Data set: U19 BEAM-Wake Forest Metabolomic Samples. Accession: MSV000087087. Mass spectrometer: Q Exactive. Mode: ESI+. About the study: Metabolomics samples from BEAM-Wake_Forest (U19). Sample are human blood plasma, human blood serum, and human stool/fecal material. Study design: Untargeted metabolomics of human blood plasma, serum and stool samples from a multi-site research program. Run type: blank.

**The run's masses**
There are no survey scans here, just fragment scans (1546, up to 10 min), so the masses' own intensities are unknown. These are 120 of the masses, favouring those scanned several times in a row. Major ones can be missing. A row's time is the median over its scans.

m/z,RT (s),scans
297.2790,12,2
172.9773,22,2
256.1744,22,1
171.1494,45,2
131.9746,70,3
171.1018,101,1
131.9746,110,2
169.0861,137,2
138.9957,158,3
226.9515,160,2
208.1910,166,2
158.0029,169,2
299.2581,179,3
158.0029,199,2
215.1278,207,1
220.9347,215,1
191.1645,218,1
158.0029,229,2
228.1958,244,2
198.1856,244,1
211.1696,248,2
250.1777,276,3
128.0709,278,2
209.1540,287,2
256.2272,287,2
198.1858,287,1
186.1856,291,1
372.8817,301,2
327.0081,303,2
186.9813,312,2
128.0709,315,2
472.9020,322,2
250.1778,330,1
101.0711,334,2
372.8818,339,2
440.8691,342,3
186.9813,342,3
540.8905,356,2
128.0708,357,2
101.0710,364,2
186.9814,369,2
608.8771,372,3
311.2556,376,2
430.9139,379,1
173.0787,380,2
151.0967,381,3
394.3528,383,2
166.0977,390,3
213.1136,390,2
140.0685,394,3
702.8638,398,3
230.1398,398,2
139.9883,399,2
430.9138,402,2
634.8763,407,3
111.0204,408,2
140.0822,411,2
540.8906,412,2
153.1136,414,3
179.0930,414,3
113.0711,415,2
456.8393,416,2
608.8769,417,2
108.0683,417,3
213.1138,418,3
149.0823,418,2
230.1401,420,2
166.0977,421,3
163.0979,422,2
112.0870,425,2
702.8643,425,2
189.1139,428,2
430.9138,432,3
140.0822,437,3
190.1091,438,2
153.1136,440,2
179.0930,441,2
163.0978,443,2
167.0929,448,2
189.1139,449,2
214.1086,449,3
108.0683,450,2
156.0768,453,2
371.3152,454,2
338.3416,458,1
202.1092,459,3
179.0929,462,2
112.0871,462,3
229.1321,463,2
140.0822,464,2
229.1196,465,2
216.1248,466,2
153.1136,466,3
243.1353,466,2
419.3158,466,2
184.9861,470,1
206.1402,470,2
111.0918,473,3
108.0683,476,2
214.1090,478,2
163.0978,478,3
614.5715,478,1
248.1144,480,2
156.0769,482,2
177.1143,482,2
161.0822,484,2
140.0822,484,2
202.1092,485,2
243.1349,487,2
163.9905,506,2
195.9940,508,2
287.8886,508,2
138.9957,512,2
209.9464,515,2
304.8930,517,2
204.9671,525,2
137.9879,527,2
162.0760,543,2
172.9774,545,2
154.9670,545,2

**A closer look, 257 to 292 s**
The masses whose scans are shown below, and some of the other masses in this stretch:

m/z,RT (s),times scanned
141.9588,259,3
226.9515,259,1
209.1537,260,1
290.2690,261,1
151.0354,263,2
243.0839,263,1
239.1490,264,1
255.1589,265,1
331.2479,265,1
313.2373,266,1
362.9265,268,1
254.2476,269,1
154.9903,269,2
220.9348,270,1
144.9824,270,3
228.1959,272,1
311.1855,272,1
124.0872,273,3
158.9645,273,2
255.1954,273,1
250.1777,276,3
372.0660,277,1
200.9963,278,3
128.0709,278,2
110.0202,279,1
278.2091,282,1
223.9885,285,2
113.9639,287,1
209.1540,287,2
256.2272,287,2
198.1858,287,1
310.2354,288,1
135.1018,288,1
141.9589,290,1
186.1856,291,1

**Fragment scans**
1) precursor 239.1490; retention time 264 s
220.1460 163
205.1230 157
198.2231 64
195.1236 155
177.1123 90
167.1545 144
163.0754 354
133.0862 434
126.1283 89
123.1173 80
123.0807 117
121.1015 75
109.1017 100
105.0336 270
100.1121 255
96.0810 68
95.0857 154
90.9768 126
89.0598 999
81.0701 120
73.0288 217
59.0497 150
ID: Likely pentaethylene glycol, OCCOCCOCCOCCOCCO or a close isomer (C10H22O6, [M+H]+). Class: Organooxygen compounds.
Possible structures for C10H22O6 [M+H]+ (probability): pentaethylene glycol, OCCOCCOCCOCCOCCO 33%; none of these 67%
Fragment ions: 59.0497 = C3H7O+; 73.0288 = C3H5O2+; 81.0701 = C6H9+; 89.0598 = C4H9O2+; 95.0857 = C7H11+; 105.0336 = C7H5O+; 109.1017 = C8H13+; 121.1015 = C9H13+; 123.0807 = C8H11O+; 123.1173 = C9H15+; 133.0862 = C6H13O3+; 177.1123 = C8H17O4+; 195.1236 = C8H19O5+

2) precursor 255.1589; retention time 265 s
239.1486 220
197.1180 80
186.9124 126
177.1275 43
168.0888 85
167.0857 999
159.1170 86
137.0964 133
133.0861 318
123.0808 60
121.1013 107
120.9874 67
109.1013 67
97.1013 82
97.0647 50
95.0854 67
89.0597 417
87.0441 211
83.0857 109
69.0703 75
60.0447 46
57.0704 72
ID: Ion C14H23O4+, likely [M+H]+ of C14H22O4; structure open. A better scan would help confirm this.
Fragment ions: 57.0704 = C4H9+; 69.0703 = C5H9+; 83.0857 = C6H11+; 87.0441 = C4H7O2+; 95.0854 = C7H11+; 97.0647 = C6H9O+; 97.1013 = C7H13+; 109.1013 = C8H13+; 121.1013 = C9H13+; 123.0808 = C8H11O+; 137.0964 = C9H13O+; 159.1170 = C12H15+; 167.0857 = C13H11+; 177.1275 = C12H17O+; 197.1180 = C11H17O3+

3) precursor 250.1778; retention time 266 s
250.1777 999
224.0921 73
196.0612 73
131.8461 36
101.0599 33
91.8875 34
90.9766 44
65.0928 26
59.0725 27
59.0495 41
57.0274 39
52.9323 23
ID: The ion is C13H25NNaO2+. This ion alone may not settle the call.

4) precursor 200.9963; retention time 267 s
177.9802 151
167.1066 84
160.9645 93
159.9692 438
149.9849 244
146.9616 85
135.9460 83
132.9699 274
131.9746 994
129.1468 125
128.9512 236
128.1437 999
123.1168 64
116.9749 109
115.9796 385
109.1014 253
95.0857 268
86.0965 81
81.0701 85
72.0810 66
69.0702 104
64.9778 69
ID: Reads as inorganic or metal-containing ion.

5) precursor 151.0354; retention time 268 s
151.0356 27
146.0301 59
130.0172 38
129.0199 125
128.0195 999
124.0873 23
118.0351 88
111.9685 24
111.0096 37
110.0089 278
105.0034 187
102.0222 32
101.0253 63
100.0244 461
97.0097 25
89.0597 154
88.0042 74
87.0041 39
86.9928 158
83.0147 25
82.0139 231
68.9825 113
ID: Likely magnesium adduct ion: MgC5H7N2O2+.

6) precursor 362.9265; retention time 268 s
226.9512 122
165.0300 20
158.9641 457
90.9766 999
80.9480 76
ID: Reads as salt cluster ion.

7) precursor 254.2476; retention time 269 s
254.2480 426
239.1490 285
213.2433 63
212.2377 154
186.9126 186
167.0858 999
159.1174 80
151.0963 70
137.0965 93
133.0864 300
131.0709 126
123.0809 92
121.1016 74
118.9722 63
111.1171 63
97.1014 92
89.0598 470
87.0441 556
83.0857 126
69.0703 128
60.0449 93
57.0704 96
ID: Best ion formula, uncertain: C16H32NO+. A better scan would help confirm this. Some main peaks are unassigned, so the spectrum may be mixed.

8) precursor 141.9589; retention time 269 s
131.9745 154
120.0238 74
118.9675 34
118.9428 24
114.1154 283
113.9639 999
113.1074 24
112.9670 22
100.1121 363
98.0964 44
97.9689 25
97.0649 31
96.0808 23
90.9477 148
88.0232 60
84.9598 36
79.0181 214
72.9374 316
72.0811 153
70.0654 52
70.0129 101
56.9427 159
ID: Reads as inorganic or metal-containing ion.

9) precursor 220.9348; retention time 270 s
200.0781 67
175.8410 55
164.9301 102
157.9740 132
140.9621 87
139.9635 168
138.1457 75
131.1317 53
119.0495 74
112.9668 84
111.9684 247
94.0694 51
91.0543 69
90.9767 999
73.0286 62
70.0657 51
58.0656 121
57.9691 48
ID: Reads as inorganic or metal-containing ion.

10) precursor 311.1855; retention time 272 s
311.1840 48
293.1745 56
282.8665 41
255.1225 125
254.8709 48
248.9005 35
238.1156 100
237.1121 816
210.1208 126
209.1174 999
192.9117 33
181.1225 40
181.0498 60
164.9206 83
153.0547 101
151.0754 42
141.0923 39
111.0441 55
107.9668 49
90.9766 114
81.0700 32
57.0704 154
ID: Ion C17H27O5+, likely [M+H]+ of C17H26O5; structure open.
Fragment ions: 57.0704 = C4H9+; 111.0441 = C6H7O2+; 151.0754 = C9H11O2+; 153.0547 = C8H9O3+; 181.0498 = C9H9O4+; 181.1225 = C11H17O2+; 209.1174 = C12H17O3+; 237.1121 = C13H17O4+; 255.1225 = C13H19O5+; 293.1745 = C17H25O4+; 311.1840 = C17H27O5+ precursor

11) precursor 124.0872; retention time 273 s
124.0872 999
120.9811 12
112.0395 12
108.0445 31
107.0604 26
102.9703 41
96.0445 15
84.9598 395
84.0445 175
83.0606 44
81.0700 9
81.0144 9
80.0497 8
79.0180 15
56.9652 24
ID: Best ion formula, uncertain: C6H10N3+. This spectrum alone may not be enough to confirm it.

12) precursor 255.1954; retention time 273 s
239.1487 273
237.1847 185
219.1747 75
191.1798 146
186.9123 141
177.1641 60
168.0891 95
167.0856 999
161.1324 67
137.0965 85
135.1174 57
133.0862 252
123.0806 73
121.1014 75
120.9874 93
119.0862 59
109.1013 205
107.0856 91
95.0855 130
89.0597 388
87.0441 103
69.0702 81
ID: Ion C15H27O3+, likely [M+H]+ of C15H26O3; structure open. Some main peaks are unassigned, so the spectrum may be mixed.

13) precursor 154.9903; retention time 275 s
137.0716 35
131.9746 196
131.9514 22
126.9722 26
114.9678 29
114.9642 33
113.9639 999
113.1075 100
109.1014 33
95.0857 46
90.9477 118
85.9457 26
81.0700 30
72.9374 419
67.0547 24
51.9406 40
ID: Reads as inorganic or metal-containing ion.

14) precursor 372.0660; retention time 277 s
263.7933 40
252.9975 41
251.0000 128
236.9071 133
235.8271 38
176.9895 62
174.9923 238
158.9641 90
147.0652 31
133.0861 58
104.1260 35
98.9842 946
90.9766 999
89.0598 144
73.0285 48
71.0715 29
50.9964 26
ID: Reads as inorganic or metal-containing ion.

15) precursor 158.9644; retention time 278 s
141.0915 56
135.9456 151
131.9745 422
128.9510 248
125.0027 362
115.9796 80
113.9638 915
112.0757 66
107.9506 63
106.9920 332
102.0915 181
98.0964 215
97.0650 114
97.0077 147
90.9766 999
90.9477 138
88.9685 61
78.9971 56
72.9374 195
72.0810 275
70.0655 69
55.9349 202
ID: Reads as salt cluster ion. A better scan would help confirm this.

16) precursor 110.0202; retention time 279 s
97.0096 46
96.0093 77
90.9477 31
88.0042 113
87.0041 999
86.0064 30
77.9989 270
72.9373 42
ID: Reads as inorganic or metal-containing ion. A better scan would help confirm this.

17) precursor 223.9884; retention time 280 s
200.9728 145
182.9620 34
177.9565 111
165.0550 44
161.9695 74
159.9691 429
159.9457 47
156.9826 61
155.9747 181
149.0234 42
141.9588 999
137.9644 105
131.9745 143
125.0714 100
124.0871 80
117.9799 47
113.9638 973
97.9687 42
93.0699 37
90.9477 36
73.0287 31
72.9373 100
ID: Reads as inorganic or metal-containing ion.

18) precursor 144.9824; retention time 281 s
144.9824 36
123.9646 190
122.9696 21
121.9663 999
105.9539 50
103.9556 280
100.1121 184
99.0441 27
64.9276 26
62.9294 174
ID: Reads as inorganic or metal-containing ion.

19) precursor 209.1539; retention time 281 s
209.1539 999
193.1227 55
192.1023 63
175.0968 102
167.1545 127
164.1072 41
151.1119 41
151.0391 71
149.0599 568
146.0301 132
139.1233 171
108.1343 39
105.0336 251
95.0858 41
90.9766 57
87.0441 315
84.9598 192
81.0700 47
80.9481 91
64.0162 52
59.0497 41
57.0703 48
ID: Best ion formula, uncertain: C13H21O2+. A better scan would help confirm this.

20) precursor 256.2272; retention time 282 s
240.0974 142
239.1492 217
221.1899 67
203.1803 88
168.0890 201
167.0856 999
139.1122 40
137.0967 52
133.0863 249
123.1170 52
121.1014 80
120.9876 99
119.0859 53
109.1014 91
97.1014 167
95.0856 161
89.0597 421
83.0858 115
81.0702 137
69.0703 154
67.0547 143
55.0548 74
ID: Best ion formula, uncertain: C15H30NO2+. Some main peaks are unassigned, so the spectrum may be mixed.

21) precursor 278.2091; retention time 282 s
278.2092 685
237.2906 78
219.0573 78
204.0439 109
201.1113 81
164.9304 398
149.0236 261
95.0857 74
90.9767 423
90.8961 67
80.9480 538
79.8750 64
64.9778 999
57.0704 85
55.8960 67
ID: The ion is C15H29NNaO2+. This ion alone may not settle the call. Some main peaks are unassigned, so the spectrum may be mixed.

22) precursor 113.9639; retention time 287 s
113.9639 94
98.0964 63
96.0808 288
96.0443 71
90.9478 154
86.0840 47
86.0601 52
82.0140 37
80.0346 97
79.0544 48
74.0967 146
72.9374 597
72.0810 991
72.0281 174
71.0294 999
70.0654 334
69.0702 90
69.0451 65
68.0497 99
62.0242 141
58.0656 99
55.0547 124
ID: Unknown.

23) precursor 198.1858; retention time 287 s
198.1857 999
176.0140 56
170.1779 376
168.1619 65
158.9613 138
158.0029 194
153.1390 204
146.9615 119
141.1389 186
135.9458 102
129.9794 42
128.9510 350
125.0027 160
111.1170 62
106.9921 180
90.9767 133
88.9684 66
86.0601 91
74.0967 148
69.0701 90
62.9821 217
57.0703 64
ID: Best ion formula, uncertain: C12H24NO+. This spectrum alone may not be enough to confirm it. Some main peaks are unassigned, so the spectrum may be mixed.

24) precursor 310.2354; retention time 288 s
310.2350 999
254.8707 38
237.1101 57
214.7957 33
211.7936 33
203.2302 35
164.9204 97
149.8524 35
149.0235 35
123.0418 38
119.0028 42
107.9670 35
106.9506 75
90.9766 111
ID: The ion is C16H33NNaO3+. This ion alone may not settle the call.

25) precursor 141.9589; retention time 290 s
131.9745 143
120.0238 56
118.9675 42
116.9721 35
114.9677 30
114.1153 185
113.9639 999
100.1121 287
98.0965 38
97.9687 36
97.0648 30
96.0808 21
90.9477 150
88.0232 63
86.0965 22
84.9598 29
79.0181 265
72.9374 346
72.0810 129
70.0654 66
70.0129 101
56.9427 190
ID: Likely iron adduct ion: FeC3H4NO2+. A better scan would help confirm this.

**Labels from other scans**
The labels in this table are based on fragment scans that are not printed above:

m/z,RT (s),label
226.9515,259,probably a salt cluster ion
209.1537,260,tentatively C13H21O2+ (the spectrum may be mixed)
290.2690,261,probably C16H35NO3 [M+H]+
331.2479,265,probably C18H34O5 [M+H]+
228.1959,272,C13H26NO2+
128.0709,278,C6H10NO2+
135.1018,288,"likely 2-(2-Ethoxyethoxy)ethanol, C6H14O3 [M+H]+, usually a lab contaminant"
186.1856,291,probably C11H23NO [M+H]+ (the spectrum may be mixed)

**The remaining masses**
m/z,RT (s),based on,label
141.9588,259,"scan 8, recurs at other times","probably an inorganic or metal-containing ion (perhaps background, or a peak's tail)"
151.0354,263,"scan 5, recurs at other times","probably a magnesium adduct ion (perhaps background, or a peak's tail)"
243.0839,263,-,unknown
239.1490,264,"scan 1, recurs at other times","likely pentaethylene glycol or an isomer, C10H22O6 [M+H]+, usually a lab contaminant (perhaps background, or a peak's tail)"
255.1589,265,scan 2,probably C14H22O4 [M+H]+
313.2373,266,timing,probably [M+H-H2O]+ of the molecule that gives 331.2479 (C18H34O5)
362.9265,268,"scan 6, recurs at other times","probably a salt cluster ion (perhaps background, or a peak's tail)"
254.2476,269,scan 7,tentatively C16H32NO+ (the spectrum may be mixed)
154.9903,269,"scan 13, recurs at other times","probably an inorganic or metal-containing ion (perhaps background, or a peak's tail)"
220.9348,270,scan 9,probably an inorganic or metal-containing ion
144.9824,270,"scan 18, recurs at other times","probably an inorganic or metal-containing ion (perhaps background, or a peak's tail)"
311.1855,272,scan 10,probably C17H26O5 [M+H]+
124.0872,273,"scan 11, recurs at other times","tentatively C6H10N3+ (perhaps background, or a peak's tail)"
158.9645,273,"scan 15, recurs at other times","probably a salt cluster ion (perhaps background, or a peak's tail)"
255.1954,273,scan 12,probably C15H26O3 [M+H]+ (the spectrum may be mixed)
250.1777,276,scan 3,probably C13H25NNaO2+
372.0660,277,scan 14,probably an inorganic or metal-containing ion
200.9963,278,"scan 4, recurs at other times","probably an inorganic or metal-containing ion (perhaps background, or a peak's tail)"
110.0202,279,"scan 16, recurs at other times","probably an inorganic or metal-containing ion (perhaps background, or a peak's tail)"
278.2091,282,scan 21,probably C15H29NNaO2+ (the spectrum may be mixed)
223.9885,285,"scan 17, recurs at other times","probably an inorganic or metal-containing ion (perhaps background, or a peak's tail)"
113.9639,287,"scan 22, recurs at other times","unknown (perhaps background, or a peak's tail)"
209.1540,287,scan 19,tentatively C13H21O2+
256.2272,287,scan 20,tentatively C15H30NO2+ (the spectrum may be mixed)
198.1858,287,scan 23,tentatively C12H24NO+ (the spectrum may be mixed)
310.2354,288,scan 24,probably C16H33NNaO3+
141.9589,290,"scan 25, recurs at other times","probably an iron adduct ion (perhaps background, or a peak's tail)"

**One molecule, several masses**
- At 265 s, 2 masses probably come from one molecule, C18H34O5: 331.2479 [M+H]+ and 313.2373 [M+H-H2O]+.